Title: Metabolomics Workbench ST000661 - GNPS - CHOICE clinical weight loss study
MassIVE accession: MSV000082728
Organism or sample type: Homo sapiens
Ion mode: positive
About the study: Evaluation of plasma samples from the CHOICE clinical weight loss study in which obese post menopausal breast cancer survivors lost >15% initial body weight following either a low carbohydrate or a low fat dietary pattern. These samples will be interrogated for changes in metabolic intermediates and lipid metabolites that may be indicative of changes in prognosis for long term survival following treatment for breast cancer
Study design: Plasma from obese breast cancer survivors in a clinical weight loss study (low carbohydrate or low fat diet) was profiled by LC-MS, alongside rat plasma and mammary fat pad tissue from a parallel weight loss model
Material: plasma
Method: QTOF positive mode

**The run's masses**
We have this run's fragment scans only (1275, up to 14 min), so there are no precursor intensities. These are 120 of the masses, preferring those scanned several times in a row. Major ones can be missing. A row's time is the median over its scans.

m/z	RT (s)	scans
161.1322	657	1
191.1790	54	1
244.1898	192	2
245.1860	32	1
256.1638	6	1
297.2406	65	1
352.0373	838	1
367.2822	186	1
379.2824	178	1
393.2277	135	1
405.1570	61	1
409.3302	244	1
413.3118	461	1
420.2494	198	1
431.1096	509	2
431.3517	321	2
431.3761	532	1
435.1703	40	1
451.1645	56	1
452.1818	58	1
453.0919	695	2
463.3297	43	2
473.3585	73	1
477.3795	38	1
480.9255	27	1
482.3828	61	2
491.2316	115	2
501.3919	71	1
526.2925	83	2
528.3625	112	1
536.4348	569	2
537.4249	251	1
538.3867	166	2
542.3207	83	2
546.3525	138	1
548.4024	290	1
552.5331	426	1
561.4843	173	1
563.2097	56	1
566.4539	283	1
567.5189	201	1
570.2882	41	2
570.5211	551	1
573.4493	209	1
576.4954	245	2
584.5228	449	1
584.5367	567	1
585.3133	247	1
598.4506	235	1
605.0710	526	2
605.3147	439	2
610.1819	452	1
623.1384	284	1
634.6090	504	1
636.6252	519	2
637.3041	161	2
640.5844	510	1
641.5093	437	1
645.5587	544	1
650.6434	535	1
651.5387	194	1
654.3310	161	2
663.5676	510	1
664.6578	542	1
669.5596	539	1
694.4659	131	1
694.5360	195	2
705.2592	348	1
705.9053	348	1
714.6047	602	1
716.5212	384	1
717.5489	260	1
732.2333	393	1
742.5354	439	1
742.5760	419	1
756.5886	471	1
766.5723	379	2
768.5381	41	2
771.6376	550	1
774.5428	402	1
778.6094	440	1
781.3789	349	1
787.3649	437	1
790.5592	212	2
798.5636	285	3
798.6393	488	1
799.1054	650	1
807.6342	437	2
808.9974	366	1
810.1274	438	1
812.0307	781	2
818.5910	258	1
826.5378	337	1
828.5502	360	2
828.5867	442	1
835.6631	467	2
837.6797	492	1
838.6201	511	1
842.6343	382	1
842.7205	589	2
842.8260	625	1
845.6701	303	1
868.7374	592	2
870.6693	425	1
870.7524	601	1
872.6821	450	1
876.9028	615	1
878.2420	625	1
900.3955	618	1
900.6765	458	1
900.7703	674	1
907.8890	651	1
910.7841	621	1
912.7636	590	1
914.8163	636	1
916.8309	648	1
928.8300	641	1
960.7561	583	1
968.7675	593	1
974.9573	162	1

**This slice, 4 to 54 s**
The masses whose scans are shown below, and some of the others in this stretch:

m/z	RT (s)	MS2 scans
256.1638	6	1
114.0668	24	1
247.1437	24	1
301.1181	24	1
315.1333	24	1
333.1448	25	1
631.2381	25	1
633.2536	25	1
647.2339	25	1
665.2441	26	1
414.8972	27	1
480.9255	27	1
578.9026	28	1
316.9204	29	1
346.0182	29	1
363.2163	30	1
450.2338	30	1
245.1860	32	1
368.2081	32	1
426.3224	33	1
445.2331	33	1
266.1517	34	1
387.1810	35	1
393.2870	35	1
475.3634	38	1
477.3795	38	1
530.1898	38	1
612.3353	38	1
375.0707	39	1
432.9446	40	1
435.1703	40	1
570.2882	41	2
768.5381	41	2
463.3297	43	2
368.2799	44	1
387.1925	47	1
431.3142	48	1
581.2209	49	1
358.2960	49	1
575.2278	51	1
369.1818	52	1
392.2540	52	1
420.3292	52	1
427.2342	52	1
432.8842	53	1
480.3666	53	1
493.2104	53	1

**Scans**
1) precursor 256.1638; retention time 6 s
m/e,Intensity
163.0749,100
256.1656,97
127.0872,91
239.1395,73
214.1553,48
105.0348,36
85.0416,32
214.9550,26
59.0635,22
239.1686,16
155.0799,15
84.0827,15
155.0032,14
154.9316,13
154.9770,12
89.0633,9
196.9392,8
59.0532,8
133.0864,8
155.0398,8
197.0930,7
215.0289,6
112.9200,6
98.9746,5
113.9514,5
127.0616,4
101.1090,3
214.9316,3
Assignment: Formula candidates: C12H22N3O3+, score 0.79. Top candidate: [M+H]+ of C12H21N3O3. Assuming C12H22N3O3+: assigned ions: 239.1395 C12H19N2O3+, 214.1553 C10H20N3O2+, 197.0930 C9H13N2O3+, 163.0749 C10H11O2+, 127.0872 C6H11N2O+. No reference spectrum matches.

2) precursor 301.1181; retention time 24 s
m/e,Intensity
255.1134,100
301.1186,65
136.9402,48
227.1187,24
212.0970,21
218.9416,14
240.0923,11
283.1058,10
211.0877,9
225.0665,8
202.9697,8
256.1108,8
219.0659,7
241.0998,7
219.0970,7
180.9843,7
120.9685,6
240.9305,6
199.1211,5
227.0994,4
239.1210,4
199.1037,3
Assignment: Ion formula probably C16H17N2O4+. Possibly formed in the source.
Peak assignments:
m/z 211.0877 C13H11N2O+ (C3H6O3 lost)
m/z 219.0659 C12H11O4+ (C4H6N2 lost)
m/z 225.0665 C13H9N2O2+ (C3H8O2 lost)
m/z 227.1187 C14H15N2O+ (C2H2O3 lost)
m/z 255.1134 C15H15N2O2+ (CH2O2 lost)
m/z 301.1186 C16H17N2O4+ precursor

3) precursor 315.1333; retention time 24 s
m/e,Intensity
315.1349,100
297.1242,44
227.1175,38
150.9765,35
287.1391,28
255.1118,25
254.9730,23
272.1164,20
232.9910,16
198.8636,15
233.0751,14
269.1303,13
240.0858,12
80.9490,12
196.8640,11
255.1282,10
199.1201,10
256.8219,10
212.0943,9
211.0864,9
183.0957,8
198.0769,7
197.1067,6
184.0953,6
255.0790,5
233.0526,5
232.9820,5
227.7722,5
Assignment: The ion is C17H19N2O4+. This scan alone may not settle the call.

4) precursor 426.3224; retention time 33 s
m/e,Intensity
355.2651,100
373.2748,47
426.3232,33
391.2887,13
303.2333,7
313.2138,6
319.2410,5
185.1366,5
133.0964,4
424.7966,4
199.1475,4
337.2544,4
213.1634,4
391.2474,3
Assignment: Ion formula probably C24H44NO5+. Another ion of the same compound would help confirm this.
Peak assignments:
m/z 355.2651 C24H35O2+
m/z 373.2748 C24H37O3+ (2 H2O + NH3 lost)
m/z 426.3232 C24H44NO5+ precursor

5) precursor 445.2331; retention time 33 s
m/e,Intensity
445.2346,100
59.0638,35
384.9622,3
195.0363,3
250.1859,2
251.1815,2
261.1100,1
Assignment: Ion formula probably C24H33N2O6+. Another ion of the same compound would help confirm this.

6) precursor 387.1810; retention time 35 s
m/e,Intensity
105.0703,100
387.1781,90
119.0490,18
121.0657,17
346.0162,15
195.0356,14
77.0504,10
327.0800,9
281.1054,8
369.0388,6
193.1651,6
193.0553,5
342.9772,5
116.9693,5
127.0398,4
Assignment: Ion formula probably C22H27O6+. This scan alone may not settle the call.
Peak assignments:
m/z 105.0703 C8H9+
m/z 119.0490 C8H7O+
m/z 121.0657 C8H9O+
m/z 387.1781 C22H27O6+ precursor
Possible structures for C22H26O6 [M+H]+ (probability):
Cc1ccc(C2OC3COC(c4ccc(C)cc4)OC3C(C(O)CO)O2)cc1, p=0.25
Cc1cccc(C2OC3COC(c4cccc(C)c4)OC3C(C(O)CO)O2)c1, p=0.07
Cc1ccc(C2OC3COC(c4ccccc4C)OC3C(C(O)CO)O2)cc1, p=0.04
Cc1ccccc1C1OC2COC(c3ccccc3C)OC2C(C(O)CO)O1, p=0.04
none of these, p=0.60

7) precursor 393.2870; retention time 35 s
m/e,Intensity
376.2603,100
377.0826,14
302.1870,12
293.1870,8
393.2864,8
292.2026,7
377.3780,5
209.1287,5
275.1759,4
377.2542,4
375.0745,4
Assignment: Tentatively CC(C)(C)C(=O)Nc1cc(NC(=O)C(C)(C)C)cc(NC(=O)C(C)(C)C)c1 (C21H33N3O3, [M+NH4]+). Likely class: Benzene and substituted derivatives.
Peak assignments:
m/z 209.1287 C11H17N2O2+
m/z 275.1759 C16H23N2O2+
m/z 292.2026 C16H26N3O2+
m/z 293.1870 C16H25N2O3+
m/z 302.1870 C19H26O3+•
m/z 376.2603 C21H34N3O3+ (NH3 lost)
m/z 377.2542 C20H33N4O3+ (CH4 lost)
m/z 393.2864 C21H37N4O3+ precursor
Possible structures for C21H33N3O3 [M+NH4]+ (probability):
CC(C)(C)C(=O)Nc1cc(NC(=O)C(C)(C)C)cc(NC(=O)C(C)(C)C)c1, p=0.64
N-[3,5-bis(2-methylbutanoylamino)phenyl]-2-methylbutanamide, CCC(C)C(=O)Nc1cc(NC(=O)C(C)CC)cc(NC(=O)C(C)CC)c1, p=0.05
none of these, p=0.31

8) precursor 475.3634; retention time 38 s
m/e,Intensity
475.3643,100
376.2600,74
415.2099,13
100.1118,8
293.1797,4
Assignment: Small ions: 100.1118 C6H14N+. Formula candidates: C27H47N4O3+, score 0.43. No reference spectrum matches.

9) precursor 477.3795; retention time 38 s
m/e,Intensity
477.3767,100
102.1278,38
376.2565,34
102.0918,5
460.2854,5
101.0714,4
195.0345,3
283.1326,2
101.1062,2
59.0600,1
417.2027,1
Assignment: Small ions: 102.1278 C6H16N+, 102.0918 C5H12NO+, 101.0714 C4H9N2O+. No formula scored well. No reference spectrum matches.

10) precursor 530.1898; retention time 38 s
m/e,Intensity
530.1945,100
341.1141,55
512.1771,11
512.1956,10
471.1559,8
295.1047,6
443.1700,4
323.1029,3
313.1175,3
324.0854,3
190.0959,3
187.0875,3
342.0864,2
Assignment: Formula candidates: C27H29N3NaO7+, score 0.14. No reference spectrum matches.

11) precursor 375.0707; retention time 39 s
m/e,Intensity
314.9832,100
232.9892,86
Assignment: Likely inorganic or metal-containing ion. This scan alone may not settle the call.

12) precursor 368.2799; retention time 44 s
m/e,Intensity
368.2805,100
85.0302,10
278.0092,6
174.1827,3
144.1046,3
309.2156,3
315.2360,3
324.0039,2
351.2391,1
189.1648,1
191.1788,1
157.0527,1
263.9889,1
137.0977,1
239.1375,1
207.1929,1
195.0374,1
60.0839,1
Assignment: Ion formula probably C21H38NO4+. This scan alone may not settle the call.

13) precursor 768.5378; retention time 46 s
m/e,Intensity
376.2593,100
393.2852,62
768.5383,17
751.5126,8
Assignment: Ion formula probably C42H70N7O6+. Another ion of the same compound would help confirm this.
Peak assignments:
m/z 376.2593 C21H34N3O3+
m/z 393.2852 C21H37N4O3+
m/z 751.5126 C42H67N6O6+ (NH3 lost)
m/z 768.5383 C42H70N7O6+ precursor

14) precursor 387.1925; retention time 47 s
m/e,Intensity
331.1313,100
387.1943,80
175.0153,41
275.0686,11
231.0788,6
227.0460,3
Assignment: Mass differences fit C4H8 to 331.1313. Formula candidates: C19H32O6P+, score 0.52; C24H28NaO3+, score 0.09. Top candidate: [M+H]+ of C19H31O6P. Assuming C19H32O6P+: assigned product ions: 331.1313 C15H24O6P+, 275.0686 C11H16O6P+, 231.0788 C10H16O4P+, 175.0153 C6H8O4P+. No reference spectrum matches.

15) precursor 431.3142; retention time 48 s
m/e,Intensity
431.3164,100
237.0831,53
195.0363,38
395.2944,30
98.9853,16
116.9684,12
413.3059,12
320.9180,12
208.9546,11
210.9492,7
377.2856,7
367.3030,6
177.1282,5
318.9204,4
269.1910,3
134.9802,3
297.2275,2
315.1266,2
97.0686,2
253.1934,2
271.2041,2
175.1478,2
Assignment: Ion formula probably C27H43O4+. This scan alone may not settle the call.

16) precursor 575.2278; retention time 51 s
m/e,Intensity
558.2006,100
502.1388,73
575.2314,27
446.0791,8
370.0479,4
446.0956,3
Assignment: Mass differences fit NH3 to 558.2006. Formula candidates: C29H34F3N4O3S+, score 0.14. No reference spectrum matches.

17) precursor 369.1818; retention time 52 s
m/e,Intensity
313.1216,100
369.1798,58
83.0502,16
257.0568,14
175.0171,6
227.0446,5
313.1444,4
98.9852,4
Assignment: Mass differences fit C4H8 to 313.1216. Formula candidates: C19H30O5P+, score 0.53. Top candidate: [M+H]+ of C19H29O5P. Assuming C19H30O5P+: assigned product ions: 313.1216 C15H22O5P+, 257.0568 C11H14O5P+, 83.0502 C5H7O+. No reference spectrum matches.

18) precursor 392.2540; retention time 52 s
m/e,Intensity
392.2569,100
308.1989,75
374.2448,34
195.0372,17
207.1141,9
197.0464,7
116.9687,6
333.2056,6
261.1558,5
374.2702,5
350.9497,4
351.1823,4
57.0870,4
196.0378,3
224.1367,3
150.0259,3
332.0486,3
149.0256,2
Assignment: Likely formula C21H33N3O4 ([M+H]+, ion C21H34N3O4+). Likely class: Benzene and substituted derivatives. This scan alone may not settle the call.
Peak assignments:
m/z 207.1141 C11H15N2O2+
m/z 333.2056 C20H29O4+ (CH5N3 lost)
m/z 374.2448 C21H32N3O3+ (H2O lost)
m/z 392.2569 C21H34N3O4+ precursor

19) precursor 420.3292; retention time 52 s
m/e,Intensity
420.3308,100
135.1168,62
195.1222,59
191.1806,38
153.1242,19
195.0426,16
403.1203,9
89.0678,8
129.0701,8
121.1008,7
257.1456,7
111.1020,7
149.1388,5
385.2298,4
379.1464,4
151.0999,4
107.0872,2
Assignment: Ion formula probably C22H46NO6+. This scan alone may not settle the call.
Peak assignments:
m/z 121.1008 C9H13+
m/z 129.0701 C10H9+
m/z 135.1168 C10H15+
m/z 191.1806 C14H23+
m/z 195.1222 C8H19O5+
m/z 420.3308 C22H46NO6+ precursor

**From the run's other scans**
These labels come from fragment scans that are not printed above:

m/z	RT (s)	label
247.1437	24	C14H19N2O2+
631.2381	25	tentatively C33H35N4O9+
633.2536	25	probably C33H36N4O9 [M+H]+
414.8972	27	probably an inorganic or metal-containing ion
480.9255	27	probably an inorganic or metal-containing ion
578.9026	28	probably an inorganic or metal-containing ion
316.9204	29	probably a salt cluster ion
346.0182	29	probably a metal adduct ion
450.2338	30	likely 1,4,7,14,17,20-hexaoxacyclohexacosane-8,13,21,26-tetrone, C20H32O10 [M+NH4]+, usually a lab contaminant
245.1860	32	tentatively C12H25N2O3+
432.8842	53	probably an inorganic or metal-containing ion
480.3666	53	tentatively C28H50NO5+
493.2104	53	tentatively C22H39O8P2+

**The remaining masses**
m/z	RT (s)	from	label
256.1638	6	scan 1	unknown
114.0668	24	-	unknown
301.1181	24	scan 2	tentatively C16H17N2O4+
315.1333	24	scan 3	probably C17H19N2O4+
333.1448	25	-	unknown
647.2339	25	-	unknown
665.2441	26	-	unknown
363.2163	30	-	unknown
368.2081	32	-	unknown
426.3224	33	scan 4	tentatively C24H44NO5+
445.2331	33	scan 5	tentatively C24H33N2O6+
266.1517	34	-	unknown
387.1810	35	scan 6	tentatively C22H27O6+
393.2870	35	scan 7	tentatively CC(C)(C)C(=O)Nc1cc(NC(=O)C(C)(C)C)cc(NC(=O)C(C)(C)C)c1, C21H33N3O3 [M+NH4]+, usually a lab contaminant
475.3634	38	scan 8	unknown
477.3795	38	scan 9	unknown
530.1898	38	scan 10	unknown
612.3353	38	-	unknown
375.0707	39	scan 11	probably an inorganic or metal-containing ion
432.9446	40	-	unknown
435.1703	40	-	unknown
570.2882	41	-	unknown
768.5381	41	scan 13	tentatively C42H70N7O6+
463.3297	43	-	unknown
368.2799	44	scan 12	tentatively C21H38NO4+
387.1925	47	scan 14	unknown
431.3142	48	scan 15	tentatively C27H43O4+
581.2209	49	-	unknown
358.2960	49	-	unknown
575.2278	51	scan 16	unknown
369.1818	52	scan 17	unknown
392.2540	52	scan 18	probably C21H33N3O4 [M+H]+
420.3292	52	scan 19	tentatively C22H46NO6+
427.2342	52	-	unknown